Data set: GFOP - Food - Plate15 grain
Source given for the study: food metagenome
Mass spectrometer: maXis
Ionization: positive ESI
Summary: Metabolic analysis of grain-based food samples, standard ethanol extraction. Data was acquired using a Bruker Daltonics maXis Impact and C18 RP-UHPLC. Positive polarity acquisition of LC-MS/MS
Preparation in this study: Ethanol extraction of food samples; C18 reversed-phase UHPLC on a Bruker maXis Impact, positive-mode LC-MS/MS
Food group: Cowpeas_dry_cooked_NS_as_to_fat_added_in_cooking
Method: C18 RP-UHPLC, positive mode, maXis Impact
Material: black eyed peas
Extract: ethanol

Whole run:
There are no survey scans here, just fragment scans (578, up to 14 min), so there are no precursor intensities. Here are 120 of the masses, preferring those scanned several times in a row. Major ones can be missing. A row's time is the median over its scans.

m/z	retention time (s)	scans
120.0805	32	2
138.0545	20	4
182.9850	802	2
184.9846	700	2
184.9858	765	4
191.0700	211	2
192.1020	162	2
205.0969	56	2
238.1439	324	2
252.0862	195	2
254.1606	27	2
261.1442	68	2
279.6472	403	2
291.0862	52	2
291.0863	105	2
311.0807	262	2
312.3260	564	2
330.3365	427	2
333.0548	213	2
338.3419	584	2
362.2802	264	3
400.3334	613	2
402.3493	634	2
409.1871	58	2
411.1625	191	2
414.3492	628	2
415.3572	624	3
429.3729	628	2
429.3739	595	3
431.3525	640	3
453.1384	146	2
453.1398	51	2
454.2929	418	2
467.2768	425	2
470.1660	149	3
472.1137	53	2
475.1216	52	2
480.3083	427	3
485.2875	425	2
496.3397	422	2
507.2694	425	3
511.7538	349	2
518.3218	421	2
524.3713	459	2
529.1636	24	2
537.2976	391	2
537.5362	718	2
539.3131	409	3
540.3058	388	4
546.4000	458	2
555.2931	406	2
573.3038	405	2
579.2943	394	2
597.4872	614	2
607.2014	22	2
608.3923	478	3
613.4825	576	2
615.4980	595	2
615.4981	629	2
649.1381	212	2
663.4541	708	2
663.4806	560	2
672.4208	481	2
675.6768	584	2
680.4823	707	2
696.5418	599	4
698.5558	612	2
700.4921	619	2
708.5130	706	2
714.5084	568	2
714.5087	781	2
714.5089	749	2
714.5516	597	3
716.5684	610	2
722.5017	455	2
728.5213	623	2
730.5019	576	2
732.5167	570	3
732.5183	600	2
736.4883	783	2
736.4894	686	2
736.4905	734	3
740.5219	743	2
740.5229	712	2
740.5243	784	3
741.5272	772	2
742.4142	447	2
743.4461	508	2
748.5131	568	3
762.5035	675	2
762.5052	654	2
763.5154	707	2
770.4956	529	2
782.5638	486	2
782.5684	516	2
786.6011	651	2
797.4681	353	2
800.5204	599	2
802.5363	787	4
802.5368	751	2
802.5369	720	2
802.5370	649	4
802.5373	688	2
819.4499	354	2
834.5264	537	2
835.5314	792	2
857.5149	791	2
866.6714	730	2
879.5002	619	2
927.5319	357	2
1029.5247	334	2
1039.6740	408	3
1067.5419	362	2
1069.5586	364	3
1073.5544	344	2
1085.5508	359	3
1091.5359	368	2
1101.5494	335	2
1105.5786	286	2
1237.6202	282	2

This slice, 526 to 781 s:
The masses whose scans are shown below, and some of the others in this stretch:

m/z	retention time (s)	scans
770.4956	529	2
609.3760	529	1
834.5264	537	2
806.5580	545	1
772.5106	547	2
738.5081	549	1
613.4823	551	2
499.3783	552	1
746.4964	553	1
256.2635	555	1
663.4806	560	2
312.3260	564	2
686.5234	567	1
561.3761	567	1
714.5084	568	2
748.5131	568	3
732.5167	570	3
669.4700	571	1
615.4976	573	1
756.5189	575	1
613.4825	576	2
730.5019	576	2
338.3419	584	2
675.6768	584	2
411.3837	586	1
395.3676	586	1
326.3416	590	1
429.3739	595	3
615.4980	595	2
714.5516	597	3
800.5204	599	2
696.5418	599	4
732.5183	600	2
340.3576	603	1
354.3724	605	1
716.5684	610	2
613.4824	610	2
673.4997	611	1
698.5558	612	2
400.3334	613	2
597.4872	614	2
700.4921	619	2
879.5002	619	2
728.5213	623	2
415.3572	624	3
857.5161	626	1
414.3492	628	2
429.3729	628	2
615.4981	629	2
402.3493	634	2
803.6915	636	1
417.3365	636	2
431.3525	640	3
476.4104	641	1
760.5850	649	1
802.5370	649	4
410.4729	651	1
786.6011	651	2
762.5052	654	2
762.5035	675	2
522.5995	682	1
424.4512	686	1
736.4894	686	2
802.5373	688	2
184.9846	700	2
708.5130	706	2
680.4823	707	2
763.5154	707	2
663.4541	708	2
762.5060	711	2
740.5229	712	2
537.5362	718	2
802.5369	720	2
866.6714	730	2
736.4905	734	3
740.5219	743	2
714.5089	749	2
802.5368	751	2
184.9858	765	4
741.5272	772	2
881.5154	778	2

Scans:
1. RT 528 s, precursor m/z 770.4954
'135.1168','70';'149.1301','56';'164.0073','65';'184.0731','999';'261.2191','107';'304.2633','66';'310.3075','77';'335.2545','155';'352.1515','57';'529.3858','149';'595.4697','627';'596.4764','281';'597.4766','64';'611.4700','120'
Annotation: Ion C41H73NO10P+, likely [M+H]+ of C41H72NO10P; structure open. (p = 0.78).
Fragment ions: 135.1168 C10H15+; 184.0731 C5H15NO4P+; 304.2633 C20H34NO+; 352.1515 C14H27NO7P+; 529.3858 C26H58O8P+

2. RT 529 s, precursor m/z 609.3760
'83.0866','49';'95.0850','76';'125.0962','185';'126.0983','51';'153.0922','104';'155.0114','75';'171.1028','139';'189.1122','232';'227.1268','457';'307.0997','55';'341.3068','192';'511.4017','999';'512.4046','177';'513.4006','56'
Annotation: Small ions: 125.0962 C8H13O+, 95.0850 C7H11+.

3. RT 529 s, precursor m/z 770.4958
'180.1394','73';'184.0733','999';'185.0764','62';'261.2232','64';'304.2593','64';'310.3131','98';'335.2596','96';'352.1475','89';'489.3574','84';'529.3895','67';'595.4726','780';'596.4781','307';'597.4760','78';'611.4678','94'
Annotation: Ion C41H73NO10P+, likely [M+H]+ of C41H72NO10P; structure open. (p = 0.81).
Fragment ions: 184.0733 C5H15NO4P+; 489.3574 C30H49O5+; 529.3895 C33H53O5+; 595.4726 C39H63O4+; 611.4678 C39H63O5+

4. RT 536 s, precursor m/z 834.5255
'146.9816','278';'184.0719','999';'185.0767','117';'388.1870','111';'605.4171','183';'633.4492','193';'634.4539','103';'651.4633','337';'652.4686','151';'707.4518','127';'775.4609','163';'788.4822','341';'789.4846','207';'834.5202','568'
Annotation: Ion formula probably C44H78NNaO10P+. (p = 0.73).
Fragment ions: 146.9816 C2H5NaO4P+; 788.4822 C42H72NNaO9P+ (loss of C2H6O); 834.5202 precursor

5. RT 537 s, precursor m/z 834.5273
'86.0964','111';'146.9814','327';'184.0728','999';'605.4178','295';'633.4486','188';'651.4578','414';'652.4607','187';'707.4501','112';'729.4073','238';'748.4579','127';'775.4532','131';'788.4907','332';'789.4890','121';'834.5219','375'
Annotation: Ion formula probably C44H78NNaO10P+. (p = 0.73).
Fragment ions: 86.0964 C5H12N+; 146.9814 C2H5NaO4P+; 775.4532 C41H69NaO10P+ (loss of C3H9N); 789.4890 C42H73NNaO9P+•; 834.5219 precursor

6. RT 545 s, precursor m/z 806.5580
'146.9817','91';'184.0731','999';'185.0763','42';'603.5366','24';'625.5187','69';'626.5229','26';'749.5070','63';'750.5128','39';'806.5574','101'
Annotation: Ion formula probably C44H80NNaO8P+. What was isolated is the M+2 isotope of that ion. (p = 0.75)

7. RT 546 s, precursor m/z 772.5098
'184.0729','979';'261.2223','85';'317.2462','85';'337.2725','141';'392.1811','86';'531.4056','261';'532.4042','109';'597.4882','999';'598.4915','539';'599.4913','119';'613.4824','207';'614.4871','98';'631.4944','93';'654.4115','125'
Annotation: Ion formula probably C41H75NO10P+. (p = 0.86). Likely class: Glycerophospholipids.
Fragment ions: 184.0729 C5H15NO4P+; 317.2462 C21H33O2+; 337.2725 C21H37O3+; 531.4056 C33H55O5+; 532.4042 C33H57O3P+•; 597.4882 C39H65O4+; 613.4824 C39H65O5+; 631.4944 C39H67O6+; 654.4115 C35H61NO8P+

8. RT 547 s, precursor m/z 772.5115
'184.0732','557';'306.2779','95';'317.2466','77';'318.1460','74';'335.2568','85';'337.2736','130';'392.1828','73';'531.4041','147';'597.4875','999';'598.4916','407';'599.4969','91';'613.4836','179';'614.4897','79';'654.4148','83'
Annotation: Probably PS 35:3, C41H74NO10P, as [M+H]+. (p = 0.86).
Fragment ions: 184.0732 C5H15NO4P+; 306.2779 C20H36NO+; 317.2466 C21H33O2+; 318.1460 C14H25NO5P+; 335.2568 C21H35O3+; 337.2736 C21H37O3+; 392.1828 C17H31NO7P+; 531.4041 C33H55O5+; 597.4875 C39H65O4+; 613.4836 C39H65O5+; 654.4148 C35H61NO8P+

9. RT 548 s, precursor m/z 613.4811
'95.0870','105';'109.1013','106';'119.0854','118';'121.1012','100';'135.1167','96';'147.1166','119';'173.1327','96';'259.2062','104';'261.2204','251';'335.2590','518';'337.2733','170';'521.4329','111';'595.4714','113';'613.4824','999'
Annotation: Ion C39H65O5+, likely [M+H]+ of C39H64O5; structure open. (p = 0.94). Likely class: Glycerolipids.
Fragment ions: 109.1013 C8H13+; 119.0854 C9H11+; 121.1012 C9H13+; 135.1167 C10H15+; 147.1166 C11H15+; 173.1327 C13H17+; 259.2062 C18H27O+; 261.2204 C18H29O+; 335.2590 C21H35O3+; 337.2733 C21H37O3+; 521.4329 C36H57O2+ (loss of C3H8O3); 595.4714 C39H63O4+ (loss of H2O); 613.4824 precursor

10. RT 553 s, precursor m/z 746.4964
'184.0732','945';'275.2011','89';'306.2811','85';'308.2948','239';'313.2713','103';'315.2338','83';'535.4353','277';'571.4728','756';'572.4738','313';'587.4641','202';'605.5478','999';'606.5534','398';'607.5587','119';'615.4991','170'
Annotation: Ion formula probably C39H73NO10P+. (p = 0.85). Likely class: Glycerophospholipids.
Fragment ions: 184.0732 C5H15NO4P+; 275.2011 C18H27O2+; 308.2948 C20H38NO+; 535.4353 C33H59O5+; 571.4728 C37H63O4+; 587.4641 C37H63O5+

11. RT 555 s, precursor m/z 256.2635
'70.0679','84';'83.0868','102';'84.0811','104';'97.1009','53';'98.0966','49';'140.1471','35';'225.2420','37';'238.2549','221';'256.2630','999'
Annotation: Composition C16H34NO+; not identified further. A better scan would help confirm this.

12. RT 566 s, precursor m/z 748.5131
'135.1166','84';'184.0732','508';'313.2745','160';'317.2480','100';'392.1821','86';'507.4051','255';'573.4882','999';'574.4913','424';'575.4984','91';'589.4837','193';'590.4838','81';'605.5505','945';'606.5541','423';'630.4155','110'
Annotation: Ion C39H75NO10P+, likely [M+H]+ of C39H74NO10P; structure open. (p = 0.75). Likely class: Glycerophospholipids.
Fragment ions: 135.1166 C10H15+; 184.0732 C5H15NO4P+; 313.2745 C19H37O3+; 317.2480 C21H33O2+; 392.1821 C17H31NO7P+; 507.4051 C31H55O5+; 573.4882 C37H65O4+; 589.4837 C37H65O5+

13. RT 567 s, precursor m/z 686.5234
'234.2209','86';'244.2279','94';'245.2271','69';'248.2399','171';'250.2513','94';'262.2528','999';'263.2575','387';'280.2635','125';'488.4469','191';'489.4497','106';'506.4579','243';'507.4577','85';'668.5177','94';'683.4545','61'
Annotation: A weak lead: HexCer 32:2;O3, C38H71NO9, [M+H]+. (p = 0.61).
Fragment ions: 234.2209 C16H28N+; 245.2271 C18H29+; 262.2528 C18H32N+; 280.2635 C18H34NO+; 488.4469 C32H58NO2+; 489.4497 C29H61O5+; 506.4579 C32H60NO3+

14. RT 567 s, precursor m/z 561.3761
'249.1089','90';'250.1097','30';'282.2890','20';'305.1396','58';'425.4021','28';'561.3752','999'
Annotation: Ion formula probably C31H54NaO7+.

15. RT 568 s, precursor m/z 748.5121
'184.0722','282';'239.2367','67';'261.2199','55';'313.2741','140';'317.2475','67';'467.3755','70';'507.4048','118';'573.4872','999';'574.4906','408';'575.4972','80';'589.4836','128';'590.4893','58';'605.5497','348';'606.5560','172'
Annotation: Ion C39H75NO10P+, likely [M+H]+ of C39H74NO10P; structure open. (p = 0.77). Likely class: Glycerophospholipids.
Fragment ions: 184.0722 C5H15NO4P+; 239.2367 C16H31O+; 261.2199 C18H29O+; 313.2741 C19H37O3+; 317.2475 C21H33O2+; 507.4048 C31H55O5+; 573.4872 C37H65O4+; 589.4836 C37H65O5+

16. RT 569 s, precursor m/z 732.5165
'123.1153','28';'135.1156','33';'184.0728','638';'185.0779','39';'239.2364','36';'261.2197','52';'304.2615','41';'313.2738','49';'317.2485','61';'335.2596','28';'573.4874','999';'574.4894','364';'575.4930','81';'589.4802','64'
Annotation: Ion formula probably C39H75NO9P+. (p = 0.61).
Fragment ions: 184.0728 C5H15NO4P+; 313.2738 C19H37O3+; 573.4874 C37H65O4+; 589.4802 C37H65O5+

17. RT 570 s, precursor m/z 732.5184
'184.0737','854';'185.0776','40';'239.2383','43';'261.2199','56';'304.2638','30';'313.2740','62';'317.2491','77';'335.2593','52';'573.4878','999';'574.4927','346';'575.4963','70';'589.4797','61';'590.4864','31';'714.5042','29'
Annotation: Ion formula probably C39H75NO9P+. (p = 0.61).
Fragment ions: 184.0737 C5H15NO4P+; 261.2199 C18H29O+; 313.2740 C19H37O3+; 573.4878 C37H65O4+; 589.4797 C37H65O5+

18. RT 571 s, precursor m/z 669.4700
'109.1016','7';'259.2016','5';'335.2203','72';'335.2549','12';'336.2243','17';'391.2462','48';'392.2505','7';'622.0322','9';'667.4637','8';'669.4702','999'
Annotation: Ion formula probably C39H66NaO7+.
Fragment ions: 109.1016 C8H13+; 335.2549 C19H36NaO3+

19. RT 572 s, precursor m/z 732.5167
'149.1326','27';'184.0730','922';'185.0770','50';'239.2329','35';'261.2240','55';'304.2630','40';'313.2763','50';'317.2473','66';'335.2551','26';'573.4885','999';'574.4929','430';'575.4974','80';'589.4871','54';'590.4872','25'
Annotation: Ion formula probably C39H75NO9P+. (p = 0.61).
Fragment ions: 184.0730 C5H15NO4P+; 317.2473 C21H33O2+; 573.4885 C37H65O4+

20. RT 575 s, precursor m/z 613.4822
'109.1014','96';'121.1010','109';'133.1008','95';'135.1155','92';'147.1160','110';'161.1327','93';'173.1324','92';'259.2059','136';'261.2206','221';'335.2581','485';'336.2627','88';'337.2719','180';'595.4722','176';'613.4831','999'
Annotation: Composition C39H65O5+; not identified further. (p = 0.99). Likely class: Glycerolipids.
Fragment ions: 109.1014 C8H13+; 121.1010 C9H13+; 133.1008 C10H13+; 147.1160 C11H15+; 161.1327 C12H17+; 173.1324 C13H17+; 259.2059 C18H27O+; 261.2206 C18H29O+; 335.2581 C21H35O3+; 337.2719 C21H37O3+; 595.4722 C39H63O4+ (loss of H2O); 613.4831 precursor

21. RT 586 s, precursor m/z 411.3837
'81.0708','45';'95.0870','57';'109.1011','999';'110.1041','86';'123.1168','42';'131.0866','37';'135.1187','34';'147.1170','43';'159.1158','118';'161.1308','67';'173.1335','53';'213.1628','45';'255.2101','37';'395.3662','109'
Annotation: Tentative formulas, best first: C26H51O3+ 0.51. Top candidate: [M+H]+ of C26H50O3. Under C26H51O3+: assigned product ions: 159.1158 C12H15+, 147.1170 C11H15+, 123.1168 C9H15+, 109.1011 C8H13+.

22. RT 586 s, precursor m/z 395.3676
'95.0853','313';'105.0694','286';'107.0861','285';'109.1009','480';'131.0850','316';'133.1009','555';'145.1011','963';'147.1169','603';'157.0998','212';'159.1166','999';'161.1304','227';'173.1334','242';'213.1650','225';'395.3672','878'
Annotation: Ion formula probably C29H47+. (p = 0.88).
Fragment ions: 95.0853 C7H11+; 105.0694 C8H9+; 107.0861 C8H11+; 109.1009 C8H13+; 131.0850 C10H11+; 133.1009 C10H13+; 145.1011 C11H13+; 147.1169 C11H15+; 159.1166 C12H15+; 395.3672 precursor
Structure candidates, most likely first: Ikshusterol, CCC(CCC(C)C1CCC2C3C(O)C=C4CC(O)CCC4(C)C3CCC12C)C(C)C as [M+H-2H2O]+, p=0.19; Stigmast-4-ene-3,6-diol, CCC(CCC(C)C1CCC2C3CC(O)C4=CC(O)CCC4(C)C3CCC12C)C(C)C as [M+H-2H2O]+, p=0.04; CCC(CCC(C)C1CCC2C3C=CC4=CC=CCC4(C)C3CCC12C)C(C)C as [M+H]+, p=0.04; something else, p=0.73

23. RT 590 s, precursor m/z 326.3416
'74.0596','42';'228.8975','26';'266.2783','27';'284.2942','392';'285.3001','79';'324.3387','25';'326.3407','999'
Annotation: Ion C21H44NO+, likely [M+H]+ of C21H43NO; structure open. (p = 0.87).
Fragment ions: 74.0596 C3H8NO+; 284.2942 C18H38NO+ (loss of C3H6)
Structure candidates for C21H43NO [M+H]+, most likely first: N-propan-2-yloctadecanamide, CCCCCCCCCCCCCCCCCC(=O)NC(C)C, p=0.22; something else, p=0.78

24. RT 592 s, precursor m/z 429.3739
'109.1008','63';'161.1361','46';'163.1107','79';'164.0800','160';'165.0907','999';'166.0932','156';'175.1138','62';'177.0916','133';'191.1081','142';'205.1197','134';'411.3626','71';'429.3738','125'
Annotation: Composition C29H49O2+; not identified further. A better scan would help confirm this. (p = 0.93).
Fragment ions: 109.1008 C8H13+; 163.1107 C11H15O+; 165.0907 C10H13O2+; 177.0916 C11H13O2+; 411.3626 C29H47O+ (loss of H2O); 429.3738 precursor

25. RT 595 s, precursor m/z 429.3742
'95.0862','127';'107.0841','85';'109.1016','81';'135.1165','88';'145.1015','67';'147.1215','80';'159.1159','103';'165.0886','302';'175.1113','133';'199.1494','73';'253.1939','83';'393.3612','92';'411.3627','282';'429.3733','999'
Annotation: Ion formula probably C29H49O2+. (p = 0.56).
Fragment ions: 95.0862 C7H11+; 109.1016 C8H13+; 135.1165 C10H15+; 145.1015 C11H13+; 159.1159 C12H15+; 175.1113 C12H15O+; 411.3627 C29H47O+ (loss of H2O); 429.3733 precursor

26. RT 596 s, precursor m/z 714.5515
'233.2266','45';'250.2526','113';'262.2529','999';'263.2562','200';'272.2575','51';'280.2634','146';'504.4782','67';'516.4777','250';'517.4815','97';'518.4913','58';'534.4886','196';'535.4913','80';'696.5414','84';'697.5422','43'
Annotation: A weak lead: HexCer 34:2;O3, C40H75NO9, [M+H]+. (p = 0.53).
Fragment ions: 233.2266 C17H29+; 250.2526 C17H32N+; 262.2529 C18H32N+; 272.2575 C16H34NO2+; 280.2634 C18H34NO+; 504.4782 C33H62NO2+; 516.4777 C34H62NO2+; 518.4913 C34H64NO2+; 534.4886 C34H64NO3+; 696.5414 C40H74NO8+ (loss of H2O)

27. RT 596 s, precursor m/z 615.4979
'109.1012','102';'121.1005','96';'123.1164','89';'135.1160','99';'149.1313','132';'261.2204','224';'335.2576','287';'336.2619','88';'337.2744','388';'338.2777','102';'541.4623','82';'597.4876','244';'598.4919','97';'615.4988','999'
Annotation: Ion formula probably C39H67O5+.
Fragment ions: 109.1012 C8H13+; 121.1005 C9H13+; 123.1164 C9H15+; 135.1160 C10H15+; 261.2204 C18H29O+; 335.2576 C21H35O3+; 337.2744 C21H37O3+; 541.4623 C36H61O3+ (loss of C3H6O2); 597.4876 C39H65O4+ (loss of H2O); 615.4988 precursor

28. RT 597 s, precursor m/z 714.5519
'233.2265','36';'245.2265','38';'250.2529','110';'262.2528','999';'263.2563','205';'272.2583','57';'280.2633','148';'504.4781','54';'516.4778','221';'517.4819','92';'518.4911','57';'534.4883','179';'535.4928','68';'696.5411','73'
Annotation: A weak lead: HexCer 34:2;O3, C40H75NO9, [M+H]+. (p = 0.53).
Fragment ions: 250.2529 C17H32N+; 262.2528 C18H32N+; 272.2583 C16H34NO2+; 280.2633 C18H34NO+; 504.4781 C33H62NO2+; 516.4778 C34H62NO2+; 518.4911 C34H64NO2+; 534.4883 C34H64NO3+; 696.5411 C40H74NO8+ (loss of H2O)

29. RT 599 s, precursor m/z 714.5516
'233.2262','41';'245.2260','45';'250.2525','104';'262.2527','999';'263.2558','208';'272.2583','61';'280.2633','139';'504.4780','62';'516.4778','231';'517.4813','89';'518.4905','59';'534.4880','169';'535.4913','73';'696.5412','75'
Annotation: A weak lead: HexCer 34:2;O3, C40H75NO9, [M+H]+. (p = 0.53).
Fragment ions: 233.2262 C17H29+; 245.2260 C18H29+; 250.2525 C17H32N+; 262.2527 C18H32N+; 272.2583 C16H34NO2+; 280.2633 C18H34NO+; 504.4780 C33H62NO2+; 516.4778 C34H62NO2+; 518.4905 C34H64NO2+; 534.4880 C34H64NO3+; 696.5412 C40H74NO8+ (loss of H2O)

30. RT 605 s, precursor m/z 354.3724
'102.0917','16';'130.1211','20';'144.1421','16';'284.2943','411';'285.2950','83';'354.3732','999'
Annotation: Ion C23H48NO+, likely [M+H]+ of C23H47NO; structure open. (p = 0.82).
Fragment ions: 284.2943 C18H38NO+ (loss of C5H10); 354.3732 precursor
Structure candidates for C23H47NO [M+H]+, most likely first: amylamine-C18:0, CCCCCCCCCCCCCCCCCC(=O)NCCCCC, p=0.17; N-octadecylpentanamide, CCCCCCCCCCCCCCCCCCNC(=O)CCCC, p=0.06; N-(3-methylbutyl)octadecanamide, CCCCCCCCCCCCCCCCCC(=O)NCCC(C)C, p=0.05; something else, p=0.72

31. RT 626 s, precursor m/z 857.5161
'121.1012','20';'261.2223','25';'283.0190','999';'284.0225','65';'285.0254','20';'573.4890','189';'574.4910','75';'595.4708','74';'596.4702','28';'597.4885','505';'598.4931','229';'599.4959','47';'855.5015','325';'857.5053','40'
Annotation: Ion C43H79NaO13P+, likely [M+Na]+ of C43H79O13P; structure open. (p = 0.76).
Fragment ions: 283.0190 C6H13NaO9P+; 573.4890 C37H65O4+; 597.4885 C39H65O4+

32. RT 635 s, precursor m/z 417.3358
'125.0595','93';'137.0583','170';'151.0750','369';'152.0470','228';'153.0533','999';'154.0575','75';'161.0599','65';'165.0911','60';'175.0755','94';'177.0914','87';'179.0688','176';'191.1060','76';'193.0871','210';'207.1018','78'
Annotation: Ion formula probably C27H45O3+. This spectrum alone may not be enough to confirm it.

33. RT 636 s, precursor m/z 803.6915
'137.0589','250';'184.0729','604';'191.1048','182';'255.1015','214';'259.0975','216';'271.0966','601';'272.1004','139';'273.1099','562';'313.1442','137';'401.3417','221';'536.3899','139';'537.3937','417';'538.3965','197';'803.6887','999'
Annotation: Not annotated.

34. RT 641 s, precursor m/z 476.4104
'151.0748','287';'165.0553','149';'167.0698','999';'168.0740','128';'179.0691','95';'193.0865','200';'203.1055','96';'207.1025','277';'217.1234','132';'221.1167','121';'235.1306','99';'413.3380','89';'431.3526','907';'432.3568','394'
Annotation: Precursor loses C2H7N to 431.3526.

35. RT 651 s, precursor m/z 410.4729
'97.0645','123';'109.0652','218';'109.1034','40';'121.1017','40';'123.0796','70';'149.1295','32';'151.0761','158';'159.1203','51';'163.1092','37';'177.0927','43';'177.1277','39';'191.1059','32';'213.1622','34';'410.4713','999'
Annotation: Small ions: 121.1017 C9H13+, 109.0652 C7H9O+, 97.0645 C6H9O+.

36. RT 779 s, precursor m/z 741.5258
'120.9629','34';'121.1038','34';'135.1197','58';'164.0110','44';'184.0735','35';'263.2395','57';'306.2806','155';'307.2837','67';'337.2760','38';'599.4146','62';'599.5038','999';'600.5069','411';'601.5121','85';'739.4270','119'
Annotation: Composition C41H75NO8P+; not identified further. (p = 0.94) Likely class: Glycerophospholipids. What was isolated is the M+1 isotope of that ion.

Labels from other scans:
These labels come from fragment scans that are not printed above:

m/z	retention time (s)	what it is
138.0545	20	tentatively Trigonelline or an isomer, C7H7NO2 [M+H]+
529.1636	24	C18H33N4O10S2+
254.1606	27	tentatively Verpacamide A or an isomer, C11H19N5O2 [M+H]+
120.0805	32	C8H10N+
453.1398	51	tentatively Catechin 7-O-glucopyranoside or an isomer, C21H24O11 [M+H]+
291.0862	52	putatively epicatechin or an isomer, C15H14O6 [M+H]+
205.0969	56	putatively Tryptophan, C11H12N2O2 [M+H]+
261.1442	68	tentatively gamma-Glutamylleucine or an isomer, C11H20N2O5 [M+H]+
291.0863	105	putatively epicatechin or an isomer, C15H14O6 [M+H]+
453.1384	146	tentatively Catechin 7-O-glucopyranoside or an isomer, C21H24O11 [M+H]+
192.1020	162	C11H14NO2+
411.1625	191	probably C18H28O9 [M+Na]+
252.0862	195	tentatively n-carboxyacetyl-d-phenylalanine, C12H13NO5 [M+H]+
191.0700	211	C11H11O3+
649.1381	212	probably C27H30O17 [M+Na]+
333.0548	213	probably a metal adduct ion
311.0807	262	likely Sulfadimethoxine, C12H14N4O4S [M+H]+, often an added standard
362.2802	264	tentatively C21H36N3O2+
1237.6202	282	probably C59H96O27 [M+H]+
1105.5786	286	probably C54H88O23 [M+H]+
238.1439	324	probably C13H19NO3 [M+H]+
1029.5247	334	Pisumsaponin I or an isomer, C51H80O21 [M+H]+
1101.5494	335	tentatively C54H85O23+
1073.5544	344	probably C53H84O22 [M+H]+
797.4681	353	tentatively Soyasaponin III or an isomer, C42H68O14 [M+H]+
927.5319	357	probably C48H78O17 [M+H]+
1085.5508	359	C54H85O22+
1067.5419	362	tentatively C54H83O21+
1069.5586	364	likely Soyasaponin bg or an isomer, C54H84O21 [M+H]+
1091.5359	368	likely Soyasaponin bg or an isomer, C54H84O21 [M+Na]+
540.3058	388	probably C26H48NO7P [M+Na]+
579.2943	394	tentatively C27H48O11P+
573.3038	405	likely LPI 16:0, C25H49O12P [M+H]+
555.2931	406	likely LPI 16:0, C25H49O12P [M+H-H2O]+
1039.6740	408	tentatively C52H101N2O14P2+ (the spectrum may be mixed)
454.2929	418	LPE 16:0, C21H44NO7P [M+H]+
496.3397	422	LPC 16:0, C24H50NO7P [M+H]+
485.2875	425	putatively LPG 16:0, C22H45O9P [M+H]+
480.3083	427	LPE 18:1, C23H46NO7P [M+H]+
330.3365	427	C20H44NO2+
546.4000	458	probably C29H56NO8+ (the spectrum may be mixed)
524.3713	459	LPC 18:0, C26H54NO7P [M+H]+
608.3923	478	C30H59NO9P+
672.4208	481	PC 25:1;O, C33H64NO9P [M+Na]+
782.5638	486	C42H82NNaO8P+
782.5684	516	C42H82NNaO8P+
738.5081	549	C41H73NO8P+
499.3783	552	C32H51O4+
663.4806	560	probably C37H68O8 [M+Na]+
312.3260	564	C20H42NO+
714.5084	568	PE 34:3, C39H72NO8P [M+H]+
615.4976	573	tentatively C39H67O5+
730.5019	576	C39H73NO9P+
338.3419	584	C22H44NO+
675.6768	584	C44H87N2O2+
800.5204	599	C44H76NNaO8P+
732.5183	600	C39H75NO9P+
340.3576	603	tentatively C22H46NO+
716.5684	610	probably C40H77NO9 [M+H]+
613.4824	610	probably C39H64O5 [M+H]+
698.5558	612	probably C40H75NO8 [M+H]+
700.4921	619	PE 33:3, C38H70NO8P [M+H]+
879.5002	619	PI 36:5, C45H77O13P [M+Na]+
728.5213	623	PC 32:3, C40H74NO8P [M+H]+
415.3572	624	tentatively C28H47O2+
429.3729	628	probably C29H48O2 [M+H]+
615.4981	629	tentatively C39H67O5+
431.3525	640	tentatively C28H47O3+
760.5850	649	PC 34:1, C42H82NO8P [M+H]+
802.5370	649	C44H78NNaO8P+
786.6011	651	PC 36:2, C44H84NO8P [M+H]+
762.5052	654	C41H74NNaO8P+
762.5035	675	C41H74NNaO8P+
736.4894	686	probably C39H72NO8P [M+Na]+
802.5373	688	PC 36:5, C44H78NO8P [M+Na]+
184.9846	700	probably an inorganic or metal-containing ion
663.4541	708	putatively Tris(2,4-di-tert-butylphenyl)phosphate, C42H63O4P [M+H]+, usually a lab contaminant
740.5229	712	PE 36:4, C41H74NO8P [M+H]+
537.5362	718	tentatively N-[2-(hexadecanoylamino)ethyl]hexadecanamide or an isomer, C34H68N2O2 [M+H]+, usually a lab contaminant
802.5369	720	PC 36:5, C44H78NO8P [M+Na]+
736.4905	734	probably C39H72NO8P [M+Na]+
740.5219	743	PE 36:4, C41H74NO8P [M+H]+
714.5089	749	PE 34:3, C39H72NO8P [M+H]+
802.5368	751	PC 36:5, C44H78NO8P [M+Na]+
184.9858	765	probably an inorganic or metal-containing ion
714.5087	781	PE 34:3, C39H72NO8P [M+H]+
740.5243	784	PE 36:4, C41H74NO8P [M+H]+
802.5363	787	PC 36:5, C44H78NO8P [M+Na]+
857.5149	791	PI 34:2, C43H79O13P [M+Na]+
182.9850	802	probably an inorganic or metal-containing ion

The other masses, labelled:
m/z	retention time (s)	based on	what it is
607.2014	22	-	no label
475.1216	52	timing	probably [M+Na]+ of the molecule that gives 453.1398 (tentatively Catechin 7-O-glucopyranoside or an isomer)
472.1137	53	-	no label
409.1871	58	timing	probably [2M+H]+ of the molecule that gives 205.0969 (putatively Tryptophan)
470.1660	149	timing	probably [M+NH4]+ of the molecule that gives 453.1384 (tentatively Catechin 7-O-glucopyranoside or an isomer)
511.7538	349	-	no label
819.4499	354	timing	probably [M+Na]+ of the molecule that gives 797.4681 (tentatively Soyasaponin III or an isomer)
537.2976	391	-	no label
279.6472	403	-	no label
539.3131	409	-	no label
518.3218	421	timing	probably [M+Na]+ of the molecule that gives 496.3397 (LPC 16:0)
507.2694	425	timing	probably [M+Na]+ of the molecule that gives 485.2875 (putatively LPG 16:0)
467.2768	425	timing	probably [M+H-H2O]+ of the molecule that gives 485.2875 (putatively LPG 16:0)
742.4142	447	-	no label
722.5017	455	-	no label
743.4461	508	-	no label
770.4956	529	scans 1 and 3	probably C41H72NO10P [M+H]+
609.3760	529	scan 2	no label
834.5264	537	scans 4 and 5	tentatively C44H78NNaO10P+
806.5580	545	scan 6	perhaps an isotope peak of C44H80NNaO8P+
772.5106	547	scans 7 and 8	likely PS 35:3, C41H74NO10P [M+H]+
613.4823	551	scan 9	probably C39H64O5 [M+H]+
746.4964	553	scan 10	tentatively C39H73NO10P+
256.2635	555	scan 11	probably C16H34NO+
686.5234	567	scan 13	tentatively HexCer 32:2;O3, C38H71NO9 [M+H]+
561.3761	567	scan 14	tentatively C31H54NaO7+
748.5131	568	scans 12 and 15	probably C39H74NO10P [M+H]+
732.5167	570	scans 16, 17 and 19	tentatively C39H75NO9P+
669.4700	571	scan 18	tentatively C39H66NaO7+
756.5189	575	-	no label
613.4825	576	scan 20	C39H65O5+
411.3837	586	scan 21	no label
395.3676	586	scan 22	tentatively C29H47+
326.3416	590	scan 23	probably C21H43NO [M+H]+
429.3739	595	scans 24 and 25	probably C29H49O2+
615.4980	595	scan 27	tentatively C39H67O5+
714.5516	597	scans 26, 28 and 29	tentatively HexCer 34:2;O3, C40H75NO9 [M+H]+
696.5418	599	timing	probably [M+H-H2O]+ of the molecule that gives 714.5516 (tentatively HexCer 34:2;O3)
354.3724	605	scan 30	probably C23H47NO [M+H]+
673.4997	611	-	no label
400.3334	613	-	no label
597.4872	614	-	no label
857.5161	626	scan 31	probably C43H79O13P [M+Na]+
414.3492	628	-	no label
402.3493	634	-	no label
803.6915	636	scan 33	no label
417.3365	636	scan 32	tentatively C27H45O3+
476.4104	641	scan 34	no label
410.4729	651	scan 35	no label
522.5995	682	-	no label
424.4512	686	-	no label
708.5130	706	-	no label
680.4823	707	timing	probably [M+NH4]+ of the molecule that gives 663.4541 (putatively Tris(2,4-di-tert-butylphenyl)phosphate), usually a lab contaminant
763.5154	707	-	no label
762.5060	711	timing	probably [M+Na]+ of the molecule that gives 740.5229 (PE 36:4)
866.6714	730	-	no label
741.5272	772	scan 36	perhaps an isotope peak of C41H75NO8P+
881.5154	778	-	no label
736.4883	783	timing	probably [M+Na]+ of the molecule that gives 714.5087 (PE 34:3)
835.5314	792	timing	probably [M+H]+ of the molecule that gives 857.5149 (PI 34:2)

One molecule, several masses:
- At 51 s, 2 masses probably come from one molecule, tentatively Catechin 7-O-glucopyranoside or an isomer (C21H24O11): 453.1398 [M+H]+ and 475.1216 [M+Na]+.
- At 56 s, 2 masses probably come from one molecule, putatively Tryptophan (C11H12N2O2): 205.0969 [M+H]+ and 409.1871 [2M+H]+.
- At 146 s, 2 masses probably come from one molecule, tentatively Catechin 7-O-glucopyranoside or an isomer (C21H24O11): 453.1384 [M+H]+ and 470.1660 [M+NH4]+.
- At 353 s, 2 masses probably come from one molecule, tentatively Soyasaponin III or an isomer (C42H68O14): 797.4681 [M+H]+ and 819.4499 [M+Na]+.
- At 422 s, 2 masses probably come from one molecule, LPC 16:0 (C24H50NO7P): 496.3397 [M+H]+ and 518.3218 [M+Na]+.
- At 425 s, 3 masses probably come from one molecule, putatively LPG 16:0 (C22H45O9P): 485.2875 [M+H]+, 507.2694 [M+Na]+ and 467.2768 [M+H-H2O]+.
- At 597 s, 2 masses probably come from one molecule, tentatively HexCer 34:2;O3 (C40H75NO9): 714.5516 [M+H]+ and 696.5418 [M+H-H2O]+.
- At 708 s, 2 masses probably come from one molecule, putatively Tris(2,4-di-tert-butylphenyl)phosphate (C42H63O4P), usually a lab contaminant: 663.4541 [M+H]+ and 680.4823 [M+NH4]+.
- At 712 s, 2 masses probably come from one molecule, PE 36:4 (C41H74NO8P): 740.5229 [M+H]+ and 762.5060 [M+Na]+.
- At 781 s, 2 masses probably come from one molecule, PE 34:3 (C39H72NO8P): 714.5087 [M+H]+ and 736.4883 [M+Na]+.
- At 791 s, 2 masses probably come from one molecule, PI 34:2 (C43H79O13P): 857.5149 [M+Na]+ and 835.5314 [M+H]+.